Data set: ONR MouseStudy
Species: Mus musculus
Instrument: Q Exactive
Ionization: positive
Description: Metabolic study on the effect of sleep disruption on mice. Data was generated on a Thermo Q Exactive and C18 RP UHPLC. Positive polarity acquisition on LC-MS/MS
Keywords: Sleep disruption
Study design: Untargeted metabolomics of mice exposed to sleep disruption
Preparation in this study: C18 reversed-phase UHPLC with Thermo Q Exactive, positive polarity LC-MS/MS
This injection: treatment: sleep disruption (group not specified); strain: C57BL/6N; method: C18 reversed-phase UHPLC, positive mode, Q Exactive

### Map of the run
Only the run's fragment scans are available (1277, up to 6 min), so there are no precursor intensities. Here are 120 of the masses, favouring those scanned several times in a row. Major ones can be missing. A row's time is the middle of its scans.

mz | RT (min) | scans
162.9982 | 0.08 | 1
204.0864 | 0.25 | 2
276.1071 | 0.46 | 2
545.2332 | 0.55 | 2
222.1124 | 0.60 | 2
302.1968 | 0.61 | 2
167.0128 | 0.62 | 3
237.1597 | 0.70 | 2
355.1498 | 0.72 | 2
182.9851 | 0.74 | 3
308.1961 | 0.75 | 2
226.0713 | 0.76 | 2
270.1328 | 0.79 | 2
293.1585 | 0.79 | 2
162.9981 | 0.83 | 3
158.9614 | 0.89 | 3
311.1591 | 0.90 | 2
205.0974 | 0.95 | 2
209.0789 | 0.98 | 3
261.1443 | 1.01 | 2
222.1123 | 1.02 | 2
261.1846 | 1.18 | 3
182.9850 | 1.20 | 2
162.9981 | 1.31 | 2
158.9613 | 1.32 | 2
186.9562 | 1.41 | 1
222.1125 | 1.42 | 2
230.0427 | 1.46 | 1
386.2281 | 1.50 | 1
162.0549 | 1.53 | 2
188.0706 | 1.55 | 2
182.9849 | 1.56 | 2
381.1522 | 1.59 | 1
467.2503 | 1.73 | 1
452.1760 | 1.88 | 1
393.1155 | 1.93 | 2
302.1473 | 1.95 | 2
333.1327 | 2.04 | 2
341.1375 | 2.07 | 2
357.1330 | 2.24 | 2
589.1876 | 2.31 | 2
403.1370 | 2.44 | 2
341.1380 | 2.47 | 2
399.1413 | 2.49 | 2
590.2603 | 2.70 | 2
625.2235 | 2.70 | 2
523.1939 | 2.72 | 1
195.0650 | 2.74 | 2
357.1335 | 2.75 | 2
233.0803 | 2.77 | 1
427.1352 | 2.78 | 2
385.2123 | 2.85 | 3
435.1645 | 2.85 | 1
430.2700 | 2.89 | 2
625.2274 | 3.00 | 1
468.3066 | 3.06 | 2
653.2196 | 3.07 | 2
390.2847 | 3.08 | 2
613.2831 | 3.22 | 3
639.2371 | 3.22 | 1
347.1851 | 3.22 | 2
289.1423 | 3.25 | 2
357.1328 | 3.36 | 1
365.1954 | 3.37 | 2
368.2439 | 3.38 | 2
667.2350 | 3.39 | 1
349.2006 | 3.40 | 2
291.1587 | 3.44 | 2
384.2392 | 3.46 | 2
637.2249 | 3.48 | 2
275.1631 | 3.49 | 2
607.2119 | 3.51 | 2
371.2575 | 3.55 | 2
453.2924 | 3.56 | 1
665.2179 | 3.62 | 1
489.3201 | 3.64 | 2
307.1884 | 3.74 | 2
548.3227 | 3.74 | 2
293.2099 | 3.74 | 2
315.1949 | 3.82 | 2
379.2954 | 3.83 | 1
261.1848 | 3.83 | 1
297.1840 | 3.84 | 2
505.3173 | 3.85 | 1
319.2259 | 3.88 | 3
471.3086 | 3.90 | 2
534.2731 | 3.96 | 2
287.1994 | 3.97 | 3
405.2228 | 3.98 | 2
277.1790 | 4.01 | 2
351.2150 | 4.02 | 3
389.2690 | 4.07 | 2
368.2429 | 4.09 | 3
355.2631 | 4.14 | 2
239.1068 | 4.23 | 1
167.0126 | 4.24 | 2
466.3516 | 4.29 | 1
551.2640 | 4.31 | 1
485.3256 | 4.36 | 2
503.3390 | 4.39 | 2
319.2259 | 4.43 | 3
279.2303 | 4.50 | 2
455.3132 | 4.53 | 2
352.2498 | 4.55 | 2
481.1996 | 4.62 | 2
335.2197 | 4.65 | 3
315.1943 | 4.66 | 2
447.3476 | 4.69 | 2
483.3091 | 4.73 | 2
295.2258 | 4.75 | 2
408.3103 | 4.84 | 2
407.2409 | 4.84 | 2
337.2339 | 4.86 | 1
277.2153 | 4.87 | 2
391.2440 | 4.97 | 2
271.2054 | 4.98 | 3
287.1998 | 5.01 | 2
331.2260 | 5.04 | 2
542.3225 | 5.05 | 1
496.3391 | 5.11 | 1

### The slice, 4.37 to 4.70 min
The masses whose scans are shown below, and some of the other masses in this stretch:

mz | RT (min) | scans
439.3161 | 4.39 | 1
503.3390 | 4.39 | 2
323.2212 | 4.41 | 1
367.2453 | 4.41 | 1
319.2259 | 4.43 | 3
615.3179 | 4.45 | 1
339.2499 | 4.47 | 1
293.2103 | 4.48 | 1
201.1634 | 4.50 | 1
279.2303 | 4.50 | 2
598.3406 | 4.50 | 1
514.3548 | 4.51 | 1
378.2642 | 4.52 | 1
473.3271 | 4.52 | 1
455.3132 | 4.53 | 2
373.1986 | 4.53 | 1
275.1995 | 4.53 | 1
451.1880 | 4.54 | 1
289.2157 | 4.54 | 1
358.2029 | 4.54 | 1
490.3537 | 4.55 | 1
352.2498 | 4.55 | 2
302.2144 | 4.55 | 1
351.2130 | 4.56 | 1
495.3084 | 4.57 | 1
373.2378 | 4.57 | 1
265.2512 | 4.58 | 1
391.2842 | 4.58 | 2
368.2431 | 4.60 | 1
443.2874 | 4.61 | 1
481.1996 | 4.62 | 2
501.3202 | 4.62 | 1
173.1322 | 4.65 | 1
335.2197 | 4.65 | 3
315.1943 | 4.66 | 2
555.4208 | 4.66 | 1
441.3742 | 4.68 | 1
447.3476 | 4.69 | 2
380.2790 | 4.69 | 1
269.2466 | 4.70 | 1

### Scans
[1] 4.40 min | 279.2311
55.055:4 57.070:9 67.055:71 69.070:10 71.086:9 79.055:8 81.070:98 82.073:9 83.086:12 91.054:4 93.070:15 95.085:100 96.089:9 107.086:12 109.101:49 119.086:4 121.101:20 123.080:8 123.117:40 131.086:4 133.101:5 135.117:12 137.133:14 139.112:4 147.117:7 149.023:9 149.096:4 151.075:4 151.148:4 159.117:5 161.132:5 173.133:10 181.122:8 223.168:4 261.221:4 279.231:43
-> The ion is C18H31O2+. Class: Fatty Acyls.
Peak assignments: 55.055 C4H7+ | 57.070 C4H9+ | 67.055 C5H7+ | 69.070 C5H9+ | 71.086 C5H11+ | 79.055 C6H7+ | 81.070 C6H9+ | 83.086 C6H11+ | 91.054 C7H7+ | 93.070 C7H9+ | 95.085 C7H11+ | 107.086 C8H11+ | 109.101 C8H13+ | 119.086 C9H11+ | 121.101 C9H13+ | 123.080 C8H11O+ | 123.117 C9H15+ | 131.086 C10H11+ | 133.101 C10H13+ | 135.117 C10H15+ | 137.133 C10H17+ | 139.112 C9H15O+ | 147.117 C11H15+ | 149.096 C10H13O+ | 161.132 C12H17+ | 181.122 C11H17O2+ | 279.231 C18H31O2+ precursor

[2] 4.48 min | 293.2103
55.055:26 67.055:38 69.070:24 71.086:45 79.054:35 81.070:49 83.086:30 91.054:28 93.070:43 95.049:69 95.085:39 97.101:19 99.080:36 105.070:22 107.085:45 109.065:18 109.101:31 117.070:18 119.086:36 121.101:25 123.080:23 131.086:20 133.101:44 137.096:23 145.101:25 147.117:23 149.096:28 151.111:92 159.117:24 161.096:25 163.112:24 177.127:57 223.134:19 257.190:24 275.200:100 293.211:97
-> The ion is C18H29O3+.
Peak assignments: 55.055 C4H7+ | 67.055 C5H7+ | 69.070 C5H9+ | 71.086 C5H11+ | 79.054 C6H7+ | 81.070 C6H9+ | 83.086 C6H11+ | 91.054 C7H7+ | 93.070 C7H9+ | 95.049 C6H7O+ | 95.085 C7H11+ | 97.101 C7H13+ | 99.080 C6H11O+ | 105.070 C8H9+ | 107.085 C8H11+ | 109.065 C7H9O+ | 109.101 C8H13+ | 117.070 C9H9+ | 119.086 C9H11+ | 121.101 C9H13+ | 123.080 C8H11O+ | 131.086 C10H11+ | 133.101 C10H13+ | 137.096 C9H13O+ | 145.101 C11H13+ | 147.117 C11H15+ | 149.096 C10H13O+ | 151.111 C10H15O+ | 159.117 C12H15+ | 161.096 C11H13O+ | 163.112 C11H15O+ | 177.127 C12H17O+ | 223.134 C13H19O3+ | 257.190 C18H25O+ | 275.200 C18H27O2+ | 293.211 C18H29O3+ precursor

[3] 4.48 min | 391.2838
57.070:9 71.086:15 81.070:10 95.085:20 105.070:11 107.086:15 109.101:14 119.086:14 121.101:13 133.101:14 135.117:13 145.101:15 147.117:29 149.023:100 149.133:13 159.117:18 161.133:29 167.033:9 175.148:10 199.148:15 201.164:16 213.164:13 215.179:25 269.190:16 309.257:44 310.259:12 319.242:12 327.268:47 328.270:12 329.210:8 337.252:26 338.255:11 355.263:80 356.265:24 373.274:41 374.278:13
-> Likely 12-Ketolithocholic acid, CC(CCC(=O)O)C1CCC2C3CCC4CC(O)CCC4(C)C3CC(=O)C12C or a close isomer (C24H38O4, [M+H]+). Class: Steroids and steroid derivatives.
Possible structures for C24H38O4 [M+H]+ (probability): 12-Ketolithocholic acid, CC(CCC(=O)O)C1CCC2C3CCC4CC(O)CCC4(C)C3CC(=O)C12C: 0.28 | 3beta-Hydroxy-11-oxo-5beta-cholan-24-oic Acid, CC(CCC(=O)O)C1CCC2C3CCC4CC(O)CCC4(C)C3C(=O)CC12C: 0.12 | 3alpha,7beta-Dihydroxy-5beta-chol-22-en-24-oic Acid, CC(C=CC(=O)O)C1CCC2C3C(O)CC4CC(O)CCC4(C)C3CCC12C: 0.06 | 7beta-Hydroxy-12-oxo-5beta-cholan-24-oic Acid, CC(CCC(=O)O)C1CCC2C3C(O)CC4CCCCC4(C)C3CC(=O)C12C: 0.05 | none of these: 0.49
Peak assignments: 57.070 C4H9+ | 71.086 C5H11+ | 81.070 C6H9+ | 95.085 C7H11+ | 105.070 C8H9+ | 107.086 C8H11+ | 109.101 C8H13+ | 119.086 C9H11+ | 121.101 C9H13+ | 133.101 C10H13+ | 135.117 C10H15+ | 145.101 C11H13+ | 147.117 C11H15+ | 149.023 C8H5O3+ | 149.133 C11H17+ | 159.117 C12H15+ | 161.133 C12H17+ | 167.033 C8H7O4+ | 175.148 C13H19+ | 199.148 C15H19+ | 201.164 C15H21+ | 213.164 C16H21+ | 215.179 C16H23+ | 309.257 C23H33+ | 319.242 C24H31+ | 327.268 C23H35O+ | 329.210 C21H29O3+ | 337.252 C24H33O+ | 355.263 C24H35O2+ | 373.274 C24H37O3+

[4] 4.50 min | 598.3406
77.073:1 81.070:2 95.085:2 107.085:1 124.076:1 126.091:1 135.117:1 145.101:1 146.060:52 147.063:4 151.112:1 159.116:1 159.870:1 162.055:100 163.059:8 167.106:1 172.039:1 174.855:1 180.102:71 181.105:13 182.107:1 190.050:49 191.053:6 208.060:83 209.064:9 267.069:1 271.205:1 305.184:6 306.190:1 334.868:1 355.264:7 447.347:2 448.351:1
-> Tentative formulas, best first: C31H52NO8S+ 0.10.

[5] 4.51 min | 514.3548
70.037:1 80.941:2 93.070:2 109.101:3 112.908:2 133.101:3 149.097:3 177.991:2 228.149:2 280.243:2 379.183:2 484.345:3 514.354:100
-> Ion formula probably C31H48NO5+. A better scan would help confirm this.
Peak assignments: 93.070 C7H9+ | 109.101 C8H13+ | 133.101 C10H13+ | 149.097 C10H13O+ | 228.149 C16H20O+• | 484.345 C30H46NO4+ | 514.354 C31H48NO5+ precursor

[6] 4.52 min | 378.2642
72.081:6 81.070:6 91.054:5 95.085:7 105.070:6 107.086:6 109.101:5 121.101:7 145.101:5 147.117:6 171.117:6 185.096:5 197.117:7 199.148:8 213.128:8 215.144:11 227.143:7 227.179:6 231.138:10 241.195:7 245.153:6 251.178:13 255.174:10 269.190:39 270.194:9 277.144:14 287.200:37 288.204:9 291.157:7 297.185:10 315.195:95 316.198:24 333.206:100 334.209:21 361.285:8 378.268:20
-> C22H36NO4+; most likely C22H32O4 as [M+NH4]+. No structure assigned.
Peak assignments: 81.070 C6H9+ | 91.054 C7H7+ | 95.085 C7H11+ | 105.070 C8H9+ | 107.086 C8H11+ | 109.101 C8H13+ | 121.101 C9H13+ | 145.101 C11H13+ | 147.117 C11H15+ | 171.117 C13H15+ | 185.096 C13H13O+ | 197.117 C11H17O3+ | 199.148 C15H19+ | 215.144 C15H19O+ | 227.179 C17H23+ | 231.138 C15H19O2+ | 241.195 C18H25+ | 245.153 C16H21O2+ | 251.178 C19H23+ | 269.190 C19H25O+ | 277.144 C16H21O4+ | 287.200 C19H27O2+ | 291.157 C17H23O4+ | 297.185 C20H25O2+ | 315.195 C20H27O3+ | 333.206 C20H29O4+

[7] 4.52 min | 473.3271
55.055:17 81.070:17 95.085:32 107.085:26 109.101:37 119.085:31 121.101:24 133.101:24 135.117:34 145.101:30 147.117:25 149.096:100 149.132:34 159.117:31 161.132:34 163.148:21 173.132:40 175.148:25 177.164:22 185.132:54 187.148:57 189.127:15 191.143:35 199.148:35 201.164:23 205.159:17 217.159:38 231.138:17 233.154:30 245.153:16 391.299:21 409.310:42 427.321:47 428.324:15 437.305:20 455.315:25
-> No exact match. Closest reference: Platanic acid, CC(=O)C1CCC2(C(=O)O)CCC3(C)C(CCC4C5(C)CCC(O)C(C)(C)C5CCC43C)C12 ([M+H]+ 459.3469), shifted by +13.9793 (+O -H2). 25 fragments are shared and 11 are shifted. So [M+H]+ of C29H44O5. Suggests CH2 oxidized to a carbonyl. The link is tentative.
Peak assignments: 81.070 C6H9+ | 95.085 C7H11+ | 107.085 C8H11+ | 109.101 C8H13+ | 119.085 C9H11+ | 121.101 C9H13+ | 133.101 C10H13+ | 135.117 C10H15+ | 145.101 C11H13+ | 147.117 C11H15+ | 149.096 C10H13O+ | 149.132 C11H17+ | 159.117 C12H15+ | 161.132 C12H17+ | 163.148 C12H19+ | 173.132 C13H17+ | 175.148 C13H19+ | 177.164 C13H21+ | 185.132 C14H17+ | 187.148 C14H19+ | 189.127 C13H17O+ | 191.143 C13H19O+ | 201.164 C15H21+ | 205.159 C14H21O+ | 217.159 C15H21O+ | 233.154 C15H21O2+ | 391.299 C28H39O+ | 409.310 C28H41O2+ | 427.321 C28H43O3+ | 437.305 C29H41O3+ | 455.315 C29H43O4+

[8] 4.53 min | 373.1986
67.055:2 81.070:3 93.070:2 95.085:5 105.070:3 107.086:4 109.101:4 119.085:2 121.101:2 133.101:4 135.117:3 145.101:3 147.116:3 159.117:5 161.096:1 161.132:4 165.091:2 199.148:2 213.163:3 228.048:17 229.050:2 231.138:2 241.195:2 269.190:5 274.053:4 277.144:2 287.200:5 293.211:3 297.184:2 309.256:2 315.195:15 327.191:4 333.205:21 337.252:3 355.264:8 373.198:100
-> C20H30NaO5+; most likely C20H30O5 as [M+Na]+. No structure assigned.
Peak assignments: 67.055 C5H7+ | 81.070 C6H9+ | 93.070 C7H9+ | 95.085 C7H11+ | 105.070 C8H9+ | 107.086 C8H11+ | 109.101 C8H13+ | 119.085 C9H11+ | 121.101 C9H13+ | 133.101 C10H13+ | 135.117 C10H15+ | 145.101 C11H13+ | 147.116 C11H15+ | 159.117 C12H15+ | 161.096 C11H13O+ | 161.132 C12H17+ | 165.091 C10H13O2+ | 199.148 C15H19+ | 213.163 C16H21+ | 231.138 C15H19O2+ | 241.195 C18H25+ | 277.144 C16H21O4+ | 327.191 C19H28NaO3+ | 373.198 C20H30NaO5+ precursor

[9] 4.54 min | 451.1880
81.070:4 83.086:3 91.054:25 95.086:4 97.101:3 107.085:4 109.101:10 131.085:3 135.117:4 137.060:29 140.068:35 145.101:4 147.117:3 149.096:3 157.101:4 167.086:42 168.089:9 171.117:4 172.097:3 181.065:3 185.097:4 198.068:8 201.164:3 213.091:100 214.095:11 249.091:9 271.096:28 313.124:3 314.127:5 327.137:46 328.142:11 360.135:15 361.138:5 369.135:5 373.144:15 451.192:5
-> Precursor loses C6H6 to 373.144. By mass alone: 109.101 C8H13+, 91.054 C7H7+. Often a marker: 91.054 (benzyl or tropylium); isomers are possible.

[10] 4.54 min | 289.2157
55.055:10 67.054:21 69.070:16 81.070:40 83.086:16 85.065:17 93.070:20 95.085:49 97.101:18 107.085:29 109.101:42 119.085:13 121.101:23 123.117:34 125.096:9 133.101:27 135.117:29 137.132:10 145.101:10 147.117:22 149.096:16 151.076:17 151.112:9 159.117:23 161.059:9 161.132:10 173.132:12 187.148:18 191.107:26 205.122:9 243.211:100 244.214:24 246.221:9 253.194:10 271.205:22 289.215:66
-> The ion is C19H29O2+. Class: Prenol lipids.
Peak assignments: 55.055 C4H7+ | 67.054 C5H7+ | 69.070 C5H9+ | 81.070 C6H9+ | 83.086 C6H11+ | 85.065 C5H9O+ | 93.070 C7H9+ | 95.085 C7H11+ | 97.101 C7H13+ | 107.085 C8H11+ | 109.101 C8H13+ | 119.085 C9H11+ | 121.101 C9H13+ | 123.117 C9H15+ | 125.096 C8H13O+ | 133.101 C10H13+ | 135.117 C10H15+ | 137.132 C10H17+ | 145.101 C11H13+ | 147.117 C11H15+ | 149.096 C10H13O+ | 151.076 C9H11O2+ | 151.112 C10H15O+ | 159.117 C12H15+ | 161.059 C10H9O2+ | 161.132 C12H17+ | 173.132 C13H17+ | 187.148 C14H19+ | 191.107 C12H15O2+ | 205.122 C13H17O2+ | 243.211 C18H27+ | 253.194 C19H25+ | 271.205 C19H27O+ | 289.215 C19H29O2+ precursor

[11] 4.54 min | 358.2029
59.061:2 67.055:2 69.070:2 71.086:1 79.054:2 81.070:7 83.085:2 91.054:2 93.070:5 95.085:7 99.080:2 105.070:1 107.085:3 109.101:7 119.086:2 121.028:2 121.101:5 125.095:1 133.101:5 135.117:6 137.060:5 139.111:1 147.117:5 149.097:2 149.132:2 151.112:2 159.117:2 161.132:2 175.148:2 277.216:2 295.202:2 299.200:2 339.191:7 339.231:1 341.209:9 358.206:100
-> By mass alone: 161.132 C12H17+, 159.117 C12H15+, 149.132 C11H17+, 149.097 C10H13O+, 147.117 C11H15+, 135.117 C10H15+, 133.101 C10H13+, 121.101 C9H13+, 119.086 C9H11+, 109.101 C8H13+, 107.085 C8H11+, 105.070 C8H9+, 95.085 C7H11+, 93.070 C7H9+, 91.054 C7H7+, 83.085 C6H11+, 81.070 C6H9+, 79.054 C6H7+, 71.086 C5H11+, 69.070 C5H9+, 67.055 C5H7+, 59.061 C2H7N2+. Often a marker: 91.054 (benzyl or tropylium); isomers are possible.

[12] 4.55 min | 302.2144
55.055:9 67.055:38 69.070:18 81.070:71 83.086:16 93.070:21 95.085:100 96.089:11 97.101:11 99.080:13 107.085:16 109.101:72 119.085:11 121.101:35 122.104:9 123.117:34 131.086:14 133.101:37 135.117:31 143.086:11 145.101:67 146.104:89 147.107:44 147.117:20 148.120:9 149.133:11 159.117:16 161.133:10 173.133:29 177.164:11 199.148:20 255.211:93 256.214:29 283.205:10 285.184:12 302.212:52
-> Ion formula probably C16H32NO2S+. A better scan would help confirm this.
Peak assignments: 55.055 C4H7+ | 67.055 C5H7+ | 69.070 C5H9+ | 81.070 C6H9+ | 83.086 C6H11+ | 93.070 C7H9+ | 95.085 C7H11+ | 97.101 C7H13+ | 99.080 C6H11O+ | 107.085 C8H11+ | 109.101 C8H13+ | 119.085 C9H11+ | 121.101 C9H13+ | 123.117 C9H15+ | 131.086 C10H11+ | 133.101 C10H13+ | 135.117 C10H15+ | 143.086 C11H11+ | 145.101 C11H13+ | 147.117 C11H15+ | 149.133 C11H17+ | 159.117 C12H15+ | 161.133 C12H17+ | 173.133 C13H17+ | 177.164 C13H21+ | 302.212 C16H32NO2S+ precursor

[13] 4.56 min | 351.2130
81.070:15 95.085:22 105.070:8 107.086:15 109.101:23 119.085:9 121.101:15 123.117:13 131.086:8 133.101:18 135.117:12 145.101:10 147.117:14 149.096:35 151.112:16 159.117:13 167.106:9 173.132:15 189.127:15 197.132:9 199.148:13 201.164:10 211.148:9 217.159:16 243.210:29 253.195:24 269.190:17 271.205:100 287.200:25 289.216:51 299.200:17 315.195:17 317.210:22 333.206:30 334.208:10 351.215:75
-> C18H32NaO5+; most likely C18H32O5 as [M+Na]+. No structure assigned. Class: Fatty Acyls. A better scan would help confirm this.
Peak assignments: 81.070 C6H9+ | 95.085 C7H11+ | 105.070 C8H9+ | 107.086 C8H11+ | 109.101 C8H13+ | 119.085 C9H11+ | 121.101 C9H13+ | 123.117 C9H15+ | 131.086 C10H11+ | 133.101 C10H13+ | 135.117 C10H15+ | 145.101 C11H13+ | 147.117 C11H15+ | 149.096 C10H13O+ | 151.112 C10H15O+ | 159.117 C12H15+ | 167.106 C10H15O2+ | 173.132 C13H17+ | 189.127 C13H17O+ | 197.132 C15H17+ | 199.148 C15H19+ | 201.164 C15H21+ | 211.148 C16H19+ | 217.159 C15H21O+ | 271.205 C17H28NaO+ | 287.200 C17H28NaO2+ | 289.216 C17H30NaO2+ | 333.206 C18H30NaO4+ | 351.215 C18H32NaO5+ precursor

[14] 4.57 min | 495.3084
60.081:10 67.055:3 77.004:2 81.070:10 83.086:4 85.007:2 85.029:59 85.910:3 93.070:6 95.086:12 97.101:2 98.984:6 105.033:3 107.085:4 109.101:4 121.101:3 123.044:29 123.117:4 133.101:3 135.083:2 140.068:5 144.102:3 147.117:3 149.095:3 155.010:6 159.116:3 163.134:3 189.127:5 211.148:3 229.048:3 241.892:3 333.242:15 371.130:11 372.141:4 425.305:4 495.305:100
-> Elutes with scan 7, and the two masses fit one molecule, C29H44O5, as [M+H]+ there and [M+Na]+ here. That would make the ion C29H44NaO5+.
Peak assignments: 67.055 C5H7+ | 81.070 C6H9+ | 83.086 C6H11+ | 85.029 C4H5O2+ | 93.070 C7H9+ | 95.086 C7H11+ | 105.033 C7H5O+ | 107.085 C8H11+ | 109.101 C8H13+ | 121.101 C9H13+ | 123.044 C7H7O2+ | 123.117 C9H15+ | 133.101 C10H13+ | 147.117 C11H15+ | 149.095 C10H13O+ | 159.116 C12H15+ | 189.127 C13H17O+ | 211.148 C16H19+ | 495.305 C29H44NaO5+ precursor

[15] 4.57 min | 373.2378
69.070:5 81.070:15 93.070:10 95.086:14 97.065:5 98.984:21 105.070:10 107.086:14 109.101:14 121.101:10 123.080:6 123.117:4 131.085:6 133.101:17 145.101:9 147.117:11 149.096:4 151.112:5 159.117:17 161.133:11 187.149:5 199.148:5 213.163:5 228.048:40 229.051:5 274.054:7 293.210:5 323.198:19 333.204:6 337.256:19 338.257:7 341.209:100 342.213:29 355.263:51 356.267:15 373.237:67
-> Ion formula probably C23H33O4+.
Possible structures for C23H32O4 [M+H]+ (probability): CC(=O)OC1CCC2(C)C(CCC3C4CC=C(C(C)=O)C4(C)CC(=O)C32)C1: 0.08 | COC(=O)C(C)C1CCC2C3CCC4CC(=O)CCC4(C)C3=CC(=O)C12C: 0.07 | none of these: 0.85
Peak assignments: 69.070 C5H9+ | 81.070 C6H9+ | 93.070 C7H9+ | 95.086 C7H11+ | 97.065 C6H9O+ | 105.070 C8H9+ | 107.086 C8H11+ | 109.101 C8H13+ | 121.101 C9H13+ | 123.080 C8H11O+ | 123.117 C9H15+ | 131.085 C10H11+ | 133.101 C10H13+ | 145.101 C11H13+ | 147.117 C11H15+ | 149.096 C10H13O+ | 151.112 C10H15O+ | 159.117 C12H15+ | 161.133 C12H17+ | 187.149 C14H19+ | 199.148 C15H19+ | 213.163 C16H21+ | 293.210 C18H29O3+ | 323.198 C22H27O2+ | 333.204 C20H29O4+ | 341.209 C22H29O3+ | 373.237 C23H33O4+ precursor

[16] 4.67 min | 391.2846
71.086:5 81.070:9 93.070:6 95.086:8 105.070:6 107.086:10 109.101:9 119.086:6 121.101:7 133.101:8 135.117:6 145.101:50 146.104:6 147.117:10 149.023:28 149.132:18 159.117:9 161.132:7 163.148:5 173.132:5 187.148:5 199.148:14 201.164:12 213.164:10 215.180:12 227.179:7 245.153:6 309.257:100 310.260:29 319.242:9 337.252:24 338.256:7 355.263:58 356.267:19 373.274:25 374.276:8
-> Neutral formula C24H38O4 ([M+H]+); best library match 12-Ketolithocholic acid, SMILES CC(CCC(=O)O)C1CCC2C3CCC4CC(O)CCC4(C)C3CC(=O)C12C.
Peak assignments: 81.070 C6H9+ | 93.070 C7H9+ | 95.086 C7H11+ | 105.070 C8H9+ | 107.086 C8H11+ | 109.101 C8H13+ | 119.086 C9H11+ | 121.101 C9H13+ | 133.101 C10H13+ | 135.117 C10H15+ | 145.101 C11H13+ | 147.117 C11H15+ | 149.132 C11H17+ | 159.117 C12H15+ | 161.132 C12H17+ | 163.148 C12H19+ | 173.132 C13H17+ | 187.148 C14H19+ | 199.148 C15H19+ | 201.164 C15H21+ | 213.164 C16H21+ | 215.180 C16H23+ | 227.179 C17H23+ | 245.153 C16H21O2+ | 309.257 C23H33+ | 319.242 C24H31+ | 337.252 C24H33O+ | 355.263 C24H35O2+ | 373.274 C24H37O3+

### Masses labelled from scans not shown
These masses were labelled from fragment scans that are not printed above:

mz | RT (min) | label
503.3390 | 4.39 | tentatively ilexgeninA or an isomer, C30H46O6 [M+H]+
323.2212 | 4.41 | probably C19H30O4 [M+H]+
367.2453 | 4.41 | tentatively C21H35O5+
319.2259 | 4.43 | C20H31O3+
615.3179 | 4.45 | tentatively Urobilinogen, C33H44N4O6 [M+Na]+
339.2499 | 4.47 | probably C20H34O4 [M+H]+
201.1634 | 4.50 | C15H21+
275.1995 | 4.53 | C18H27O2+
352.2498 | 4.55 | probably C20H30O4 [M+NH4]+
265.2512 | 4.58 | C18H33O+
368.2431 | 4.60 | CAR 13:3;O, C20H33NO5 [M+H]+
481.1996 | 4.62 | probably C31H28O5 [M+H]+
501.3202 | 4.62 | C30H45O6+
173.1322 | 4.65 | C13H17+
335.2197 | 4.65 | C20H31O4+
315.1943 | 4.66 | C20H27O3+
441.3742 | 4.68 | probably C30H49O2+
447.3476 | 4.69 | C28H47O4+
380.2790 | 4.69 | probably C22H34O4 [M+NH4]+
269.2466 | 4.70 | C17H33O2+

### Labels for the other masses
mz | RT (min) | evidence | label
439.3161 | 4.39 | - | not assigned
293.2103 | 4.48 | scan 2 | C18H29O3+
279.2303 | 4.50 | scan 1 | C18H31O2+
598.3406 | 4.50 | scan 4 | not assigned
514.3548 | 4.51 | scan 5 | tentatively C31H48NO5+
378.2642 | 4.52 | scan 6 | probably C22H32O4 [M+NH4]+
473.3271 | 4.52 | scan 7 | probably C29H44O5 [M+H]+
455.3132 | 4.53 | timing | probably [M+H-H2O]+ of the molecule that gives 473.3271 (C29H44O5)
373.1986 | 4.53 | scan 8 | probably C20H30O5 [M+Na]+
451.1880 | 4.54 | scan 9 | not assigned
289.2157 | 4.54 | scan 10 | C19H29O2+
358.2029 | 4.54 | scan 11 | not assigned
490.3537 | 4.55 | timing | probably [M+NH4]+ of the molecule that gives 473.3271 (C29H44O5)
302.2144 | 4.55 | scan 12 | tentatively C16H32NO2S+
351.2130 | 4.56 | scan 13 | probably C18H32O5 [M+Na]+
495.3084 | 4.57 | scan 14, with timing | probably [M+Na]+ of the molecule that gives 473.3271 (C29H44O5)
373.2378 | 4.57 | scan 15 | tentatively C23H33O4+
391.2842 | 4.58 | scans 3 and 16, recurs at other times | likely 12-Ketolithocholic acid or an isomer, C24H38O4 [M+H]+ (perhaps background, or a peak's tail)
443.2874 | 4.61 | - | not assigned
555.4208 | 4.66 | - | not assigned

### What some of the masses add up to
- At 4.52 min, 4 masses probably come from one molecule, C29H44O5: 473.3271 [M+H]+, 495.3084 [M+Na]+, 490.3537 [M+NH4]+ and 455.3132 [M+H-H2O]+.